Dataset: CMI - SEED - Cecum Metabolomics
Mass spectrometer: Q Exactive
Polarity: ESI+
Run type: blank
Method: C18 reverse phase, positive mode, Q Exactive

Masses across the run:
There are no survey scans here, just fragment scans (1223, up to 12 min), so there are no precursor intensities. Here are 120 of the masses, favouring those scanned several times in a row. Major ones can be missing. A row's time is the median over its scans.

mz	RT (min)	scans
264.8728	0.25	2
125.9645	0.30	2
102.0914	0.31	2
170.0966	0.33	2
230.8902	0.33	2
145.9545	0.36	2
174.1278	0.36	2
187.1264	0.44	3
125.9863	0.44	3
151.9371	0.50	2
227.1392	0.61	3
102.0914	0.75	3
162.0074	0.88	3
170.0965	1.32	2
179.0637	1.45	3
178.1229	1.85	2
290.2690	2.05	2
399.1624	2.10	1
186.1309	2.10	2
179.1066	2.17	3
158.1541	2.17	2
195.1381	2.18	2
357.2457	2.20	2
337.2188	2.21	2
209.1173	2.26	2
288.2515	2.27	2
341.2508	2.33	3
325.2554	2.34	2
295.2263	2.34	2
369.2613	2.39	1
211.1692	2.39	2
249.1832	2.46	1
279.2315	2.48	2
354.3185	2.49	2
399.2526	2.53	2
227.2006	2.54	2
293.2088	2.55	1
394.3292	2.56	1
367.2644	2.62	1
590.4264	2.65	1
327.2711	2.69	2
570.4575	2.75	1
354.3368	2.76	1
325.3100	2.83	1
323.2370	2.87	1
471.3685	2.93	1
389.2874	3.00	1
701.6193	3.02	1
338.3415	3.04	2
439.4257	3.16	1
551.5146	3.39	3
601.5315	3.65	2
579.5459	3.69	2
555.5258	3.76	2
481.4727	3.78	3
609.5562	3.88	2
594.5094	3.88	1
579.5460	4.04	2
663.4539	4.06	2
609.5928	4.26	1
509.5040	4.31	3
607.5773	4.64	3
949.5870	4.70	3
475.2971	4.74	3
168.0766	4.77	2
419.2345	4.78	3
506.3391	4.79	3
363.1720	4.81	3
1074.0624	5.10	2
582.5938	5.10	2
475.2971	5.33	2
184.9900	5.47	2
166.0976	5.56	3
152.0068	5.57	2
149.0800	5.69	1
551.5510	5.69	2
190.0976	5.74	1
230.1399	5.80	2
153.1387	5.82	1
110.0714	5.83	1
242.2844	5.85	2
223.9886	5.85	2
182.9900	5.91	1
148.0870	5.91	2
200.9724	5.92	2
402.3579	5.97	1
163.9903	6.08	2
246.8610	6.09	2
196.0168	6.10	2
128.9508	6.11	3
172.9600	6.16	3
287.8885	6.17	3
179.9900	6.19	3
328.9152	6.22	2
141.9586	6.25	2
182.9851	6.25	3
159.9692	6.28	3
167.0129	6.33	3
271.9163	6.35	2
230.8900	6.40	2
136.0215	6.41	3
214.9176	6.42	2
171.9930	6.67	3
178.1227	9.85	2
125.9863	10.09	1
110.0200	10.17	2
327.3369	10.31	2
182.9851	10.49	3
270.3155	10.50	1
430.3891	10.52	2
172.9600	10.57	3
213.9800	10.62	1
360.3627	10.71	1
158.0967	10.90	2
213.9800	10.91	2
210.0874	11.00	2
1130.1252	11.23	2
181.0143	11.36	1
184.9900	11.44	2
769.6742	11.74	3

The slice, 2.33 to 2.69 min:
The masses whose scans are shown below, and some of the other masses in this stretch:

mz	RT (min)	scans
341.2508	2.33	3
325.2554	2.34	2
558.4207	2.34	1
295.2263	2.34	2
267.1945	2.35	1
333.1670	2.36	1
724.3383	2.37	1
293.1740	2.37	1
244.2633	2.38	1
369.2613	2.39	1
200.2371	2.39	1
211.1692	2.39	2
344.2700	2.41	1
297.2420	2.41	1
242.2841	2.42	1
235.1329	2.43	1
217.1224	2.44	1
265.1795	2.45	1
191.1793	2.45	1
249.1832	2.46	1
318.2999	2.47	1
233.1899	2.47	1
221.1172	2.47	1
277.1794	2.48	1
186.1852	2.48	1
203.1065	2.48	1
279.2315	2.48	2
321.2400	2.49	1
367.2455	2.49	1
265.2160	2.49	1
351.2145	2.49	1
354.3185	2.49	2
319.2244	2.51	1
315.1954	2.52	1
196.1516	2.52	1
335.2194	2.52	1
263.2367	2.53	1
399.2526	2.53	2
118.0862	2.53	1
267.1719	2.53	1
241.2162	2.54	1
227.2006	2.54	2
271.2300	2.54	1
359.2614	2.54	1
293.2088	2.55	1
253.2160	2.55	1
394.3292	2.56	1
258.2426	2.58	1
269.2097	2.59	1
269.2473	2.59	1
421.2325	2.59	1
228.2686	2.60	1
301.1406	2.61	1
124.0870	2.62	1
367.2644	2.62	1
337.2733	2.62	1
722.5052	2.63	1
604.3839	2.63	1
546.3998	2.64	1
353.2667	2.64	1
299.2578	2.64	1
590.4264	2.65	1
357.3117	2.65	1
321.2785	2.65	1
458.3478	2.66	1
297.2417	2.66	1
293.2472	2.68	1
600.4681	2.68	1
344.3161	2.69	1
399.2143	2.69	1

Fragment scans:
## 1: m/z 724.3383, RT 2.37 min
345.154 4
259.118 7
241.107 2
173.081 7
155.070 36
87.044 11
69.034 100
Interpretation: C32H54NO17+; most likely C32H50O17 as [M+NH4]+. No structure assigned.
Assigned peaks:
  259.118 C12H19O6+
  173.081 C8H13O4+
  155.070 C8H11O3+
  87.044 C4H7O2+
  69.034 C4H5O+
Possible structures for C32H50O17 [M+NH4]+ (probability):
  CC(O)CC(=O)OC(C)CC(=O)OC(C)CC(=O)OC(C)CC(=O)OC(C)CC(=O)OC(C)CC(=O)OC(C)CC(=O)OC(C)CC(=O)O (in silico) (0.23)
  something else (0.77)

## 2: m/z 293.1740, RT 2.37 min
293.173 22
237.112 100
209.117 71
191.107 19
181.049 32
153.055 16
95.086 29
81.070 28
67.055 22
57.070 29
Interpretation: Neutral losses: C4H8 to 237.112. Ranked ion formulas (unconfirmed): C17H25O4+ 0.71. Top candidate: [M+H]+ of C17H24O4. If C17H25O4+: assigned ions: 237.112 C13H17O4+, 209.117 C12H17O3+, 191.107 C12H15O2+, 181.049 C9H9O4+, 153.055 C8H9O3+, 95.086 C7H11+, 81.070 C6H9+, 67.055 C5H7+, 57.070 C4H9+. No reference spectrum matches. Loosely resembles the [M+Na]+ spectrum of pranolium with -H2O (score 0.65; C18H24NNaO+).

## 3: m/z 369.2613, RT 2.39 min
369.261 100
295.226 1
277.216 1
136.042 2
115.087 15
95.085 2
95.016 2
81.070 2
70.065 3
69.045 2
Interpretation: By mass alone: 115.087 C5H11N2O+, 95.085 C7H11+, 81.070 C6H9+, 70.065 C4H8N+, 69.045 C3H5N2+. Commonly read as 70.065 (proline immonium), though other structures fit. No confident formula. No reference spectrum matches.

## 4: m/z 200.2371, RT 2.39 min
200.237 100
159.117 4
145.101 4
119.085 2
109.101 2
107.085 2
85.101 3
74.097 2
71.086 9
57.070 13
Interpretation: The ion is C13H30N+.
Assigned peaks:
  200.237 C13H30N+ precursor
  85.101 C6H13+
  74.097 C4H12N+
  71.086 C5H11+
  57.070 C4H9+

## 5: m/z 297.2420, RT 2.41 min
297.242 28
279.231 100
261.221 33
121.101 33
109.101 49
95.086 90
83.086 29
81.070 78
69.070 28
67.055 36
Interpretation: Tentatively the lipid FA 18:1;O2 (C18H34O4, [M+H-H2O]+).
Assigned peaks:
  297.242 C18H33O3+ precursor
  279.231 C18H31O2+ (H2O lost)
  261.221 C18H29O+ (2 H2O lost)
  121.101 C9H13+
  109.101 C8H13+
  95.086 C7H11+
  83.086 C6H11+
  81.070 C6H9+
  69.070 C5H9+
  67.055 C5H7+

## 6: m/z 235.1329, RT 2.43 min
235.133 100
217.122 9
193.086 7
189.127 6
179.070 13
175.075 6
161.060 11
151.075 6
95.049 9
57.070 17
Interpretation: The ion is C14H19O3+.
Assigned peaks:
  235.133 C14H19O3+ precursor
  217.122 C14H17O2+ (H2O lost)
  193.086 C11H13O3+ (C3H6 lost)
  189.127 C13H17O+ (CH2O2 lost)
  179.070 C10H11O3+ (C4H8 lost)
  175.075 C11H11O2+ (C3H8O lost)
  161.060 C10H9O2+ (C4H10O lost)
  151.075 C9H11O2+ (C5H8O lost)
  95.049 C6H7O+
  57.070 C4H9+

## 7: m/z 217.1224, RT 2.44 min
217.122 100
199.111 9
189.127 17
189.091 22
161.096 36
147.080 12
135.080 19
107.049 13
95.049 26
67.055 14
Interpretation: The ion is C14H17O2+.
Assigned peaks:
  217.122 C14H17O2+ precursor
  199.111 C14H15O+ (H2O lost)
  189.127 C13H17O+ (CO lost)
  189.091 C12H13O2+ (C2H4 lost)
  161.096 C11H13O+ (C3H4O lost)
  147.080 C10H11O+ (C4H6O lost)
  135.080 C9H11O+ (C5H6O lost)
  107.049 C7H7O+
  95.049 C6H7O+
  67.055 C5H7+

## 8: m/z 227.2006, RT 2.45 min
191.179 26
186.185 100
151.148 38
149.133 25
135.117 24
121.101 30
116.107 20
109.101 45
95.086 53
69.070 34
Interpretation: C14H27O2+; most likely C14H26O2 as [M+H]+. No structure assigned.
Assigned peaks:
  191.179 C14H23+ (2 H2O lost)
  151.148 C11H19+ (C3H8O2 lost)
  149.133 C11H17+
  121.101 C9H13+
  109.101 C8H13+
  95.086 C7H11+
  69.070 C5H9+

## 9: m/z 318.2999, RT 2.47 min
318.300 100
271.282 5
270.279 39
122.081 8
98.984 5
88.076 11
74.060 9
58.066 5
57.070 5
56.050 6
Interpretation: [M+H]+ of C18H39NO3; a weak lead is N,N-bis(2-hydroxyethyl)tetradecan-1-amine oxide, CCCCCCCCCCCCCC[N+]([O-])(CCO)CCO or something close to it.
Assigned peaks:
  318.300 C18H40NO3+ precursor
  270.279 C17H36NO+ (CH4O2 lost)
  122.081 C4H12NO3+
  88.076 C4H10NO+
  74.060 C3H8NO+
  58.066 C3H8N+
  57.070 C4H9+
  56.050 C3H6N+

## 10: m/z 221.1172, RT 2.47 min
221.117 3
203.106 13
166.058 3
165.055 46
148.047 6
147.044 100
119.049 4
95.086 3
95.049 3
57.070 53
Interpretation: The ion is C13H17O3+.
Assigned peaks:
  221.117 C13H17O3+ precursor
  203.106 C13H15O2+ (H2O lost)
  165.055 C9H9O3+ (C4H8 lost)
  147.044 C9H7O2+ (C4H10O lost)
  57.070 C4H9+

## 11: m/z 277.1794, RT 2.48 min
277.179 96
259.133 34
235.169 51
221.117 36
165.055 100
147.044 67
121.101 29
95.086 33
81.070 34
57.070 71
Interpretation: [M+H]+ of C17H24O3; a weak lead is 3,5-Di-tert-butyl-4-hydroxycinnamic acid, (E)-, CC(C)(C)c1cc(C=CC(=O)O)cc(C(C)(C)C)c1O or something close to it.
Assigned peaks:
  277.179 C17H25O3+ precursor
  235.169 C15H23O2+ (C2H2O lost)
  221.117 C13H17O3+ (C4H8 lost)
  165.055 C9H9O3+
  147.044 C9H7O2+
  121.101 C9H13+
  95.086 C7H11+
  81.070 C6H9+
  57.070 C4H9+
Possible structures for C17H24O3 [M+H]+ (probability):
  3,5-Di-tert-butyl-4-hydroxycinnamic acid, (E)-, CC(C)(C)c1cc(C=CC(=O)O)cc(C(C)(C)C)c1O (0.35)
  3-(3,5-ditert-butyl-2-hydroxyphenyl)prop-2-enoic acid, CC(C)(C)c1cc(C=CC(=O)O)c(O)c(C(C)(C)C)c1 (0.04)
  6,8-ditert-butyl-2-hydroxy-2,3-dihydrochromen-4-one, CC(C)(C)c1cc2c(c(C(C)(C)C)c1)OC(O)CC2=O (0.03)
  something else (0.58)

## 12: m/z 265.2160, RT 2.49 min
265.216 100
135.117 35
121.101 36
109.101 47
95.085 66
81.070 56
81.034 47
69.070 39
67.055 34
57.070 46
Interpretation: The ion is C17H29O2+.
Assigned peaks:
  265.216 C17H29O2+ precursor
  135.117 C10H15+
  121.101 C9H13+
  109.101 C8H13+
  95.085 C7H11+
  81.070 C6H9+
  81.034 C5H5O+
  69.070 C5H9+
  67.055 C5H7+
  57.070 C4H9+

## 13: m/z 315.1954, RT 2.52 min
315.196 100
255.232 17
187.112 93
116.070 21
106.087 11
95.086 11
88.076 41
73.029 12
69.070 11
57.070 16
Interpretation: C20H27O3+; most likely C20H26O3 as [M+H]+. No structure assigned.
Assigned peaks:
  315.196 C20H27O3+ precursor
  187.112 C13H15O+
  95.086 C7H11+
  73.029 C3H5O2+
  69.070 C5H9+
  57.070 C4H9+
Possible structures for C20H26O3 [M+H]+ (probability):
  CC(C)c1ccc2c(c1)C(=O)CC1C(C)(C(=O)O)CCCC21C (0.19)
  something else (0.81)

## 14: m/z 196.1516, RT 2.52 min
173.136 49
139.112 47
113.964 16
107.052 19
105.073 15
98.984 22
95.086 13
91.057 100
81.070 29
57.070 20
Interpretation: No confident formula. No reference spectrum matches.

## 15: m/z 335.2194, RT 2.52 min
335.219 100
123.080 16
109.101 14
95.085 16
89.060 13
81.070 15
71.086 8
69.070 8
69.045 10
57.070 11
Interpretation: The ion is C18H32NaO4+.
Assigned peaks:
  335.219 C18H32NaO4+ precursor
  123.080 C8H11O+
  109.101 C8H13+
  95.085 C7H11+
  81.070 C6H9+
  71.086 C5H11+
  69.070 C5H9+
  57.070 C4H9+

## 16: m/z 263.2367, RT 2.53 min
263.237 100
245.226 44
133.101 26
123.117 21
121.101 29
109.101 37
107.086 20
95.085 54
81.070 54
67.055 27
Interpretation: The ion is C18H31O+.
Assigned peaks:
  263.237 C18H31O+ precursor
  245.226 C18H29+ (H2O lost)
  133.101 C10H13+
  123.117 C9H15+
  121.101 C9H13+
  109.101 C8H13+
  107.086 C8H11+
  95.085 C7H11+
  81.070 C6H9+
  67.055 C5H7+

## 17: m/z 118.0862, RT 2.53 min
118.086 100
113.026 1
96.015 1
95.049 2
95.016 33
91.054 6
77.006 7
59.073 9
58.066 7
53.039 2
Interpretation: The ion is C5H12NO2+.

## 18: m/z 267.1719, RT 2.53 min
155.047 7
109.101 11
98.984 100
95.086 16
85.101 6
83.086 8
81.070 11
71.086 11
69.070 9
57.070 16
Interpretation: C12H28O4P+; most likely C12H27O4P as [M+H]+. No structure assigned.
Assigned peaks:
  155.047 C4H12O4P+
  109.101 C8H13+
  98.984 H4O4P+
  95.086 C7H11+
  85.101 C6H13+
  83.086 C6H11+
  81.070 C6H9+
  71.086 C5H11+
  69.070 C5H9+
  57.070 C4H9+
Possible structures for C12H27O4P [M+H]+ (probability):
  Tributyl phosphate, CCCCOP(=O)(OCCCC)OCCCC (0.06)
  Triisobutyl phosphate, CC(C)COP(=O)(OCC(C)C)OCC(C)C (0.04)
  something else (0.90)

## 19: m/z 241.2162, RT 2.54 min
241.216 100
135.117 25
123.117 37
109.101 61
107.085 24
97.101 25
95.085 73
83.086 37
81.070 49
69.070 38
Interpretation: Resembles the [M+H]+ spectrum of FA 18:1 (m/z 283.2632); the precursor differs by -C3H6. Likely C15H28O2, observed as [M+H]+. Reads as C3H6 fewer (shorter chain). Treat the relationship as a lead only.
Assigned peaks:
  241.216 C15H29O2+ precursor
  123.117 C9H15+
  109.101 C8H13+
  107.085 C8H11+
  97.101 C7H13+
  95.085 C7H11+
  83.086 C6H11+
  81.070 C6H9+
  69.070 C5H9+

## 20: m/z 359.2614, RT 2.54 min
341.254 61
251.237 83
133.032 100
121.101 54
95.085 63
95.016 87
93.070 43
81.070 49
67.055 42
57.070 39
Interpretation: Ranked ion formulas (unconfirmed): C20H39O3S+ 0.65. If C20H39O3S+: assigned product ions: 251.237 C17H31O+, 133.032 C5H9O2S+, 121.101 C9H13+, 95.085 C7H11+, 95.016 C2H7O2S+, 93.070 C7H9+, 81.070 C6H9+, 67.055 C5H7+, 57.070 C4H9+. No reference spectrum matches.

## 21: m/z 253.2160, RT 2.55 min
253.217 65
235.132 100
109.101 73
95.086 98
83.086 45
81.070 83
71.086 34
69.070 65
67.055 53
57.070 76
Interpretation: The ion is C16H29O2+.
Assigned peaks:
  253.217 C16H29O2+ precursor
  109.101 C8H13+
  95.086 C7H11+
  83.086 C6H11+
  81.070 C6H9+
  71.086 C5H11+
  69.070 C5H9+
  67.055 C5H7+
  57.070 C4H9+

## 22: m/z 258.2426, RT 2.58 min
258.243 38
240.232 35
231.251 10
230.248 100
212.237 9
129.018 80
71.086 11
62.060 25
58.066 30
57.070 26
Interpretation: C15H32NO2+; most likely C15H31NO2 as [M+H]+. No structure assigned.
Assigned peaks:
  258.243 C15H32NO2+ precursor
  240.232 C15H30NO+ (H2O lost)
  230.248 C14H32NO+ (CO lost)
  212.237 C14H30N+ (CH2O2 lost)
  71.086 C5H11+
  62.060 C2H8NO+
  58.066 C3H8N+
  57.070 C4H9+
Possible structures for C15H31NO2 [M+H]+ (probability):
  CCCCCCCCCCCCN(C=O)CCO (in silico) (0.20)
  something else (0.80)

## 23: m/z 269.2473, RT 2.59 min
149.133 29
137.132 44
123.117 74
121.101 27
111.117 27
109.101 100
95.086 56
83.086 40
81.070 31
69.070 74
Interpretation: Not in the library, but it fragments like FA 18:1 offset by -14.0157 = -CH2. That gives C17H32O2 ([M+H]+). Likely change: one CH2 fewer (demethylated form or lower homolog). The formula is firmer than the structure.
Assigned peaks:
  137.132 C10H17+
  123.117 C9H15+
  121.101 C9H13+
  111.117 C8H15+
  109.101 C8H13+
  95.086 C7H11+
  83.086 C6H11+
  81.070 C6H9+
  69.070 C5H9+

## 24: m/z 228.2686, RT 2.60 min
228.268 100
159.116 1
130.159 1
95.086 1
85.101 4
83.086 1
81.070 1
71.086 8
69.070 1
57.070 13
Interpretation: The ion is C15H34N+.
Assigned peaks:
  228.268 C15H34N+ precursor
  130.159 C8H20N+ (C7H14 lost)
  85.101 C6H13+
  83.086 C6H11+
  71.086 C5H11+
  69.070 C5H9+
  57.070 C4H9+

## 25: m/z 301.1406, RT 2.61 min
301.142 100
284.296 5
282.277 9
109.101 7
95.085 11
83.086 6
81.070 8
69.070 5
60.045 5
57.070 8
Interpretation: C16H22NaO4+; most likely C16H22O4 as [M+Na]+. No structure assigned.
Assigned peaks:
  301.142 C16H22NaO4+ precursor
  109.101 C8H13+
  95.085 C7H11+
  83.086 C6H11+
  81.070 C6H9+
  69.070 C5H9+
  57.070 C4H9+

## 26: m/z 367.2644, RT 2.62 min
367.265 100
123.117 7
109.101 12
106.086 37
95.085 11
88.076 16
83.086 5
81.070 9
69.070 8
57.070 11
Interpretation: By mass alone: 123.117 C9H15+, 109.101 C8H13+, 106.086 C4H12NO2+, 95.085 C7H11+, 88.076 C4H10NO+, 83.086 C6H11+, 81.070 C6H9+, 69.070 C5H9+, 57.070 C4H9+. No confident formula. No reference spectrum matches.

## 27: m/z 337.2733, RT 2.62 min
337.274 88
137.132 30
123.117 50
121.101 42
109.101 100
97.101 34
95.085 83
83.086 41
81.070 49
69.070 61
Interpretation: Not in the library, but it fragments like FA 20:3 offset by +30.0106 = +CH2O. Ion C21H37O3+, neutral C21H36O3. The formula is firmer than the structure.
Assigned peaks:
  337.274 C21H37O3+ precursor
  137.132 C10H17+
  123.117 C9H15+
  121.101 C9H13+
  109.101 C8H13+
  97.101 C7H13+
  95.085 C7H11+
  83.086 C6H11+
  81.070 C6H9+
  69.070 C5H9+

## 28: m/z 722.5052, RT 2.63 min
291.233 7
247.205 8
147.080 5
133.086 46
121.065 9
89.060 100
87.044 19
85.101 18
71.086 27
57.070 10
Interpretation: [M+NH4]+ of C37H68O12; a weak lead is CCCCCCCCCc1ccc(OCCOCCOCCOCCOCCOCCOCCOCCOCCOCCOCCO)cc1 or something close to it.
Assigned peaks:
  291.233 C19H31O2+
  247.205 C17H27O+
  147.080 C10H11O+
  133.086 C6H13O3+
  121.065 C8H9O+
  89.060 C4H9O2+
  87.044 C4H7O2+
  85.101 C6H13+
  71.086 C5H11+
  57.070 C4H9+
Possible structures for C37H68O12 [M+NH4]+ (probability):
  CCCCCCCCCc1ccc(OCCOCCOCCOCCOCCOCCOCCOCCOCCOCCOCCO)cc1 (0.37)
  CCCCCCC(C)(C)c1ccc(OCCOCCOCCOCCOCCOCCOCCOCCOCCOCCOCCO)cc1 (0.11)
  CCC(C)CCC(CC)c1ccc(OCCOCCOCCOCCOCCOCCOCCOCCOCCOCCOCCO)cc1 (0.06)
  something else (0.46)

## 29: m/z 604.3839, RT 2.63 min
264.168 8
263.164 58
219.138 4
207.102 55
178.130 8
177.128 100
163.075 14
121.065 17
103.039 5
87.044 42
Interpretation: Cc1cc(CCC(=O)OCCOCCOCCOC(=O)CCc2cc(C)c(O)c(C(C)(C)C)c2)cc(C(C)(C)C)c1O or a close isomer (C34H50O8, [M+NH4]+).
Assigned peaks:
  263.164 C16H23O3+
  207.102 C12H15O3+
  177.128 C12H17O+
  163.075 C10H11O2+
  121.065 C8H9O+
  103.039 C4H7O3+
  87.044 C4H7O2+
Possible structures for C34H50O8 [M+NH4]+ (probability):
  Cc1cc(CCC(=O)OCCOCCOCCOC(=O)CCc2cc(C)c(O)c(C(C)(C)C)c2)cc(C(C)(C)C)c1O (0.43)
  something else (0.57)

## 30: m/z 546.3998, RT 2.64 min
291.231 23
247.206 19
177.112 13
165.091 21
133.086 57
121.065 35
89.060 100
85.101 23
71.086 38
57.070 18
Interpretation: [M+NH4]+ of C29H52O8; a weak lead is CCCCCCCCCc1ccc(OCCOCCOCCOCCOCCOCCOCCO)cc1 or something close to it.
Assigned peaks:
  291.231 C19H31O2+
  247.206 C17H27O+
  165.091 C10H13O2+
  121.065 C8H9O+
  85.101 C6H13+
  71.086 C5H11+
  57.070 C4H9+
Possible structures for C29H52O8 [M+NH4]+ (probability):
  CCCCCCCCCc1ccc(OCCOCCOCCOCCOCCOCCOCCO)cc1 (0.22)
  CCCCCCC(C)(C)c1ccc(OCCOCCOCCOCCOCCOCCOCCO)cc1 (0.18)
  something else (0.60)

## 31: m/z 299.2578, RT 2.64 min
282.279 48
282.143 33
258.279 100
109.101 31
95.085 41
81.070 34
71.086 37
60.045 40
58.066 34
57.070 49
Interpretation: The ion is C18H35O3+.
Assigned peaks:
  109.101 C8H13+
  95.085 C7H11+
  81.070 C6H9+
  71.086 C5H11+
  57.070 C4H9+
Possible structures (probability):
  FA 18:1+1O, CCCCCCCCC1OC1CCCCCCCC(=O)O as [M+H]+ (0.22)
  10-Oxooctadecanoic acid, CCCCCCCCC(=O)CCCCCCCCC(=O)O as [M+H]+ (0.08)
  9,10-Dihydroxystearic acid, CCCCCCCCC(O)C(O)CCCCCCCC(=O)O as [M+H-H2O]+ (0.07)
  4-Oxooctadecanoic acid, CCCCCCCCCCCCCCC(=O)CCC(=O)O as [M+H]+ (0.03)
  something else (0.60)

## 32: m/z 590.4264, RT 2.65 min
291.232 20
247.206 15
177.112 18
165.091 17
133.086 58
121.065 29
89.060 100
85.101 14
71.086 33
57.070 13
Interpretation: C31H60NO9+; most likely C31H56O9 as [M+NH4]+. No structure assigned.
Assigned peaks:
  291.232 C19H31O2+
  247.206 C17H27O+
  165.091 C10H13O2+
  121.065 C8H9O+
  85.101 C6H13+
  71.086 C5H11+
  57.070 C4H9+
Possible structures for C31H56O9 [M+NH4]+ (probability):
  CCCCCCCCCc1ccc(OCCOCCOCCOCCOCCOCCOCCOCCO)cc1 (0.42)
  CCCCCCC(C)(C)c1ccc(OCCOCCOCCOCCOCCOCCOCCOCCO)cc1 (0.07)
  CCC(C)CCC(CC)c1ccc(OCCOCCOCCOCCOCCOCCOCCOCCO)cc1 (0.03)
  something else (0.48)

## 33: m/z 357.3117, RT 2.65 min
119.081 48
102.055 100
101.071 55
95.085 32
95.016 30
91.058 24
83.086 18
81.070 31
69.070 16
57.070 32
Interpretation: Tentative composition C20H41N2O3+. This spectrum alone may not be enough to confirm it.
Assigned peaks:
  119.081 C4H11N2O2+
  102.055 C4H8NO2+
  101.071 C4H9N2O+
  95.085 C7H11+
  83.086 C6H11+
  81.070 C6H9+
  69.070 C5H9+
  57.070 C4H9+
Possible structures for C20H40N2O3 [M+H]+ (probability):
  carboxymethyl-dimethyl-[3-(tridecanoylamino)propyl]azanium, CCCCCCCCCCCCC(=O)NCCC[N+](C)(C)CC(=O)[O-] (0.18)
  2,5-diaminopentanoic acid pentadecanoic acid, CCCCCCCCCCCCCCC(=O)NC(CCCN)C(=O)O (0.12)
  something else (0.70)

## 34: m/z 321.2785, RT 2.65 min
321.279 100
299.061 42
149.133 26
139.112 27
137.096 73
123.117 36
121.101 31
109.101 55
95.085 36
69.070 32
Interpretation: The ion is C21H37O2+.
Assigned peaks:
  321.279 C21H37O2+ precursor
  149.133 C11H17+
  139.112 C9H15O+
  137.096 C9H13O+
  123.117 C9H15+
  121.101 C9H13+
  109.101 C8H13+
  95.085 C7H11+
  69.070 C5H9+

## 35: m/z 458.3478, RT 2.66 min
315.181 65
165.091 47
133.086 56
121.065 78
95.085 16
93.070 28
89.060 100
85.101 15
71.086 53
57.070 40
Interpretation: The ion is C25H48NO6+.
Assigned peaks:
  315.181 C16H27O6+
  165.091 C10H13O2+
  121.065 C8H9O+
  95.085 C7H11+
  93.070 C7H9+
  85.101 C6H13+
  71.086 C5H11+
  57.070 C4H9+

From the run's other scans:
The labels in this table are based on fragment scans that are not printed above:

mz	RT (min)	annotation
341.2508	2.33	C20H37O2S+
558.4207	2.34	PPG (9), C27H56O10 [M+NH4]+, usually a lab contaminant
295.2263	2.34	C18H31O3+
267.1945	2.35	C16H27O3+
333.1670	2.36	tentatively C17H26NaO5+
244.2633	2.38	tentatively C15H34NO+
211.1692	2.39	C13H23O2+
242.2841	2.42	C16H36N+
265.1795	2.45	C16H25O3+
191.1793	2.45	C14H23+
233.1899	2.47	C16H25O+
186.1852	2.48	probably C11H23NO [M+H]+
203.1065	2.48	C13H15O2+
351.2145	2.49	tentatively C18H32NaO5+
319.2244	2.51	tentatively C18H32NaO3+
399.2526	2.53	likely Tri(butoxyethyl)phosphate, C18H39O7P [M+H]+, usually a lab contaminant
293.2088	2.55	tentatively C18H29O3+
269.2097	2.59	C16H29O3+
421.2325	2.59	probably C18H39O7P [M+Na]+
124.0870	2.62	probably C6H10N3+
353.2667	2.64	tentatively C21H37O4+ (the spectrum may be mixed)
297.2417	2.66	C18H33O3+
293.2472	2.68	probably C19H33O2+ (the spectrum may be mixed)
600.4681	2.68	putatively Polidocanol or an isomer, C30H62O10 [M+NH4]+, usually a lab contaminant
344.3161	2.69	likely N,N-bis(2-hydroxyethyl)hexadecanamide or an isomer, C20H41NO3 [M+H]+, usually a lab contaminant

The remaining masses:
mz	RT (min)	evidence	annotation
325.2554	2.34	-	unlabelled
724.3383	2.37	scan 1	probably C32H50O17 [M+NH4]+
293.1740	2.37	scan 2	unlabelled
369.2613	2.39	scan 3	unlabelled
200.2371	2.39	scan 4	C13H30N+
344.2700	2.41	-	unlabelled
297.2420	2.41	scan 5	tentatively FA 18:1;O2, C18H34O4 [M+H-H2O]+
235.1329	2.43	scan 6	C14H19O3+
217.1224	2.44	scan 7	C14H17O2+
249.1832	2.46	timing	probably [M+Na]+ of the molecule that gives 227.2006 (C14H26O2)
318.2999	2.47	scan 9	tentatively N,N-bis(2-hydroxyethyl)tetradecan-1-amine oxide or an isomer, C18H39NO3 [M+H]+, usually a lab contaminant
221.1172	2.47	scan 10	C13H17O3+
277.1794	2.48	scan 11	tentatively 3,5-Di-tert-butyl-4-hydroxycinnamic acid, (E)- or an isomer, C17H24O3 [M+H]+, usually a lab contaminant
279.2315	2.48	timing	probably [M+H-2H2O]+ of the molecule that gives 297.2420 (tentatively FA 18:1;O2)
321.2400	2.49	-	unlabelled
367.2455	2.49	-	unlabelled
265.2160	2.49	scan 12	C17H29O2+
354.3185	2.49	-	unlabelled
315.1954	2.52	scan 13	probably C20H26O3 [M+H]+
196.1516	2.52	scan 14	unlabelled
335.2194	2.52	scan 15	C18H32NaO4+
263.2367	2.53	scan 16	C18H31O+
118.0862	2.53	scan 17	probably C5H12NO2+
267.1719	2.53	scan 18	probably C12H27O4P [M+H]+
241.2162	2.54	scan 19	probably C15H28O2 [M+H]+
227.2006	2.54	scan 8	probably C14H26O2 [M+H]+
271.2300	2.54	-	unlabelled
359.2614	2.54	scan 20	unlabelled
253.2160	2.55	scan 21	C16H29O2+
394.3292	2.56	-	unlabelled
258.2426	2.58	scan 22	probably C15H31NO2 [M+H]+
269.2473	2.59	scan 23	probably C17H32O2 [M+H]+
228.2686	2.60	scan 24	C15H34N+
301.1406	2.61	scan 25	probably C16H22O4 [M+Na]+
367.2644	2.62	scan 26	unlabelled
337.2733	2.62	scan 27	C21H37O3+
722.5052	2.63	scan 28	tentatively CCCCCCCCCc1ccc(OCCOCCOCCOCCOCCOCCOCCOCCOCCOCCOCCO)cc1 or an isomer, C37H68O12 [M+NH4]+, usually a lab contaminant
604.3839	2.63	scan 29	Cc1cc(CCC(=O)OCCOCCOCCOC(=O)CCc2cc(C)c(O)c(C(C)(C)C)c2)cc(C(C)(C)C)c1O or an isomer, C34H50O8 [M+NH4]+, usually a lab contaminant
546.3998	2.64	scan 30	tentatively CCCCCCCCCc1ccc(OCCOCCOCCOCCOCCOCCOCCO)cc1 or an isomer, C29H52O8 [M+NH4]+, usually a lab contaminant
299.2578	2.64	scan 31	C18H35O3+
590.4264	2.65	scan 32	probably C31H56O9 [M+NH4]+
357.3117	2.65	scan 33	tentatively C20H41N2O3+
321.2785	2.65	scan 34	C21H37O2+
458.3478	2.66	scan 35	C25H48NO6+
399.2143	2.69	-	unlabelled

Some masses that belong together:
- At 2.41 min, 2 masses probably come from one molecule, tentatively FA 18:1;O2 (C18H34O4): 297.2420 [M+H-H2O]+ and 279.2315 [M+H-2H2O]+.
- At 2.54 min, 2 masses probably come from one molecule, C14H26O2: 227.2006 [M+H]+ and 249.1832 [M+Na]+.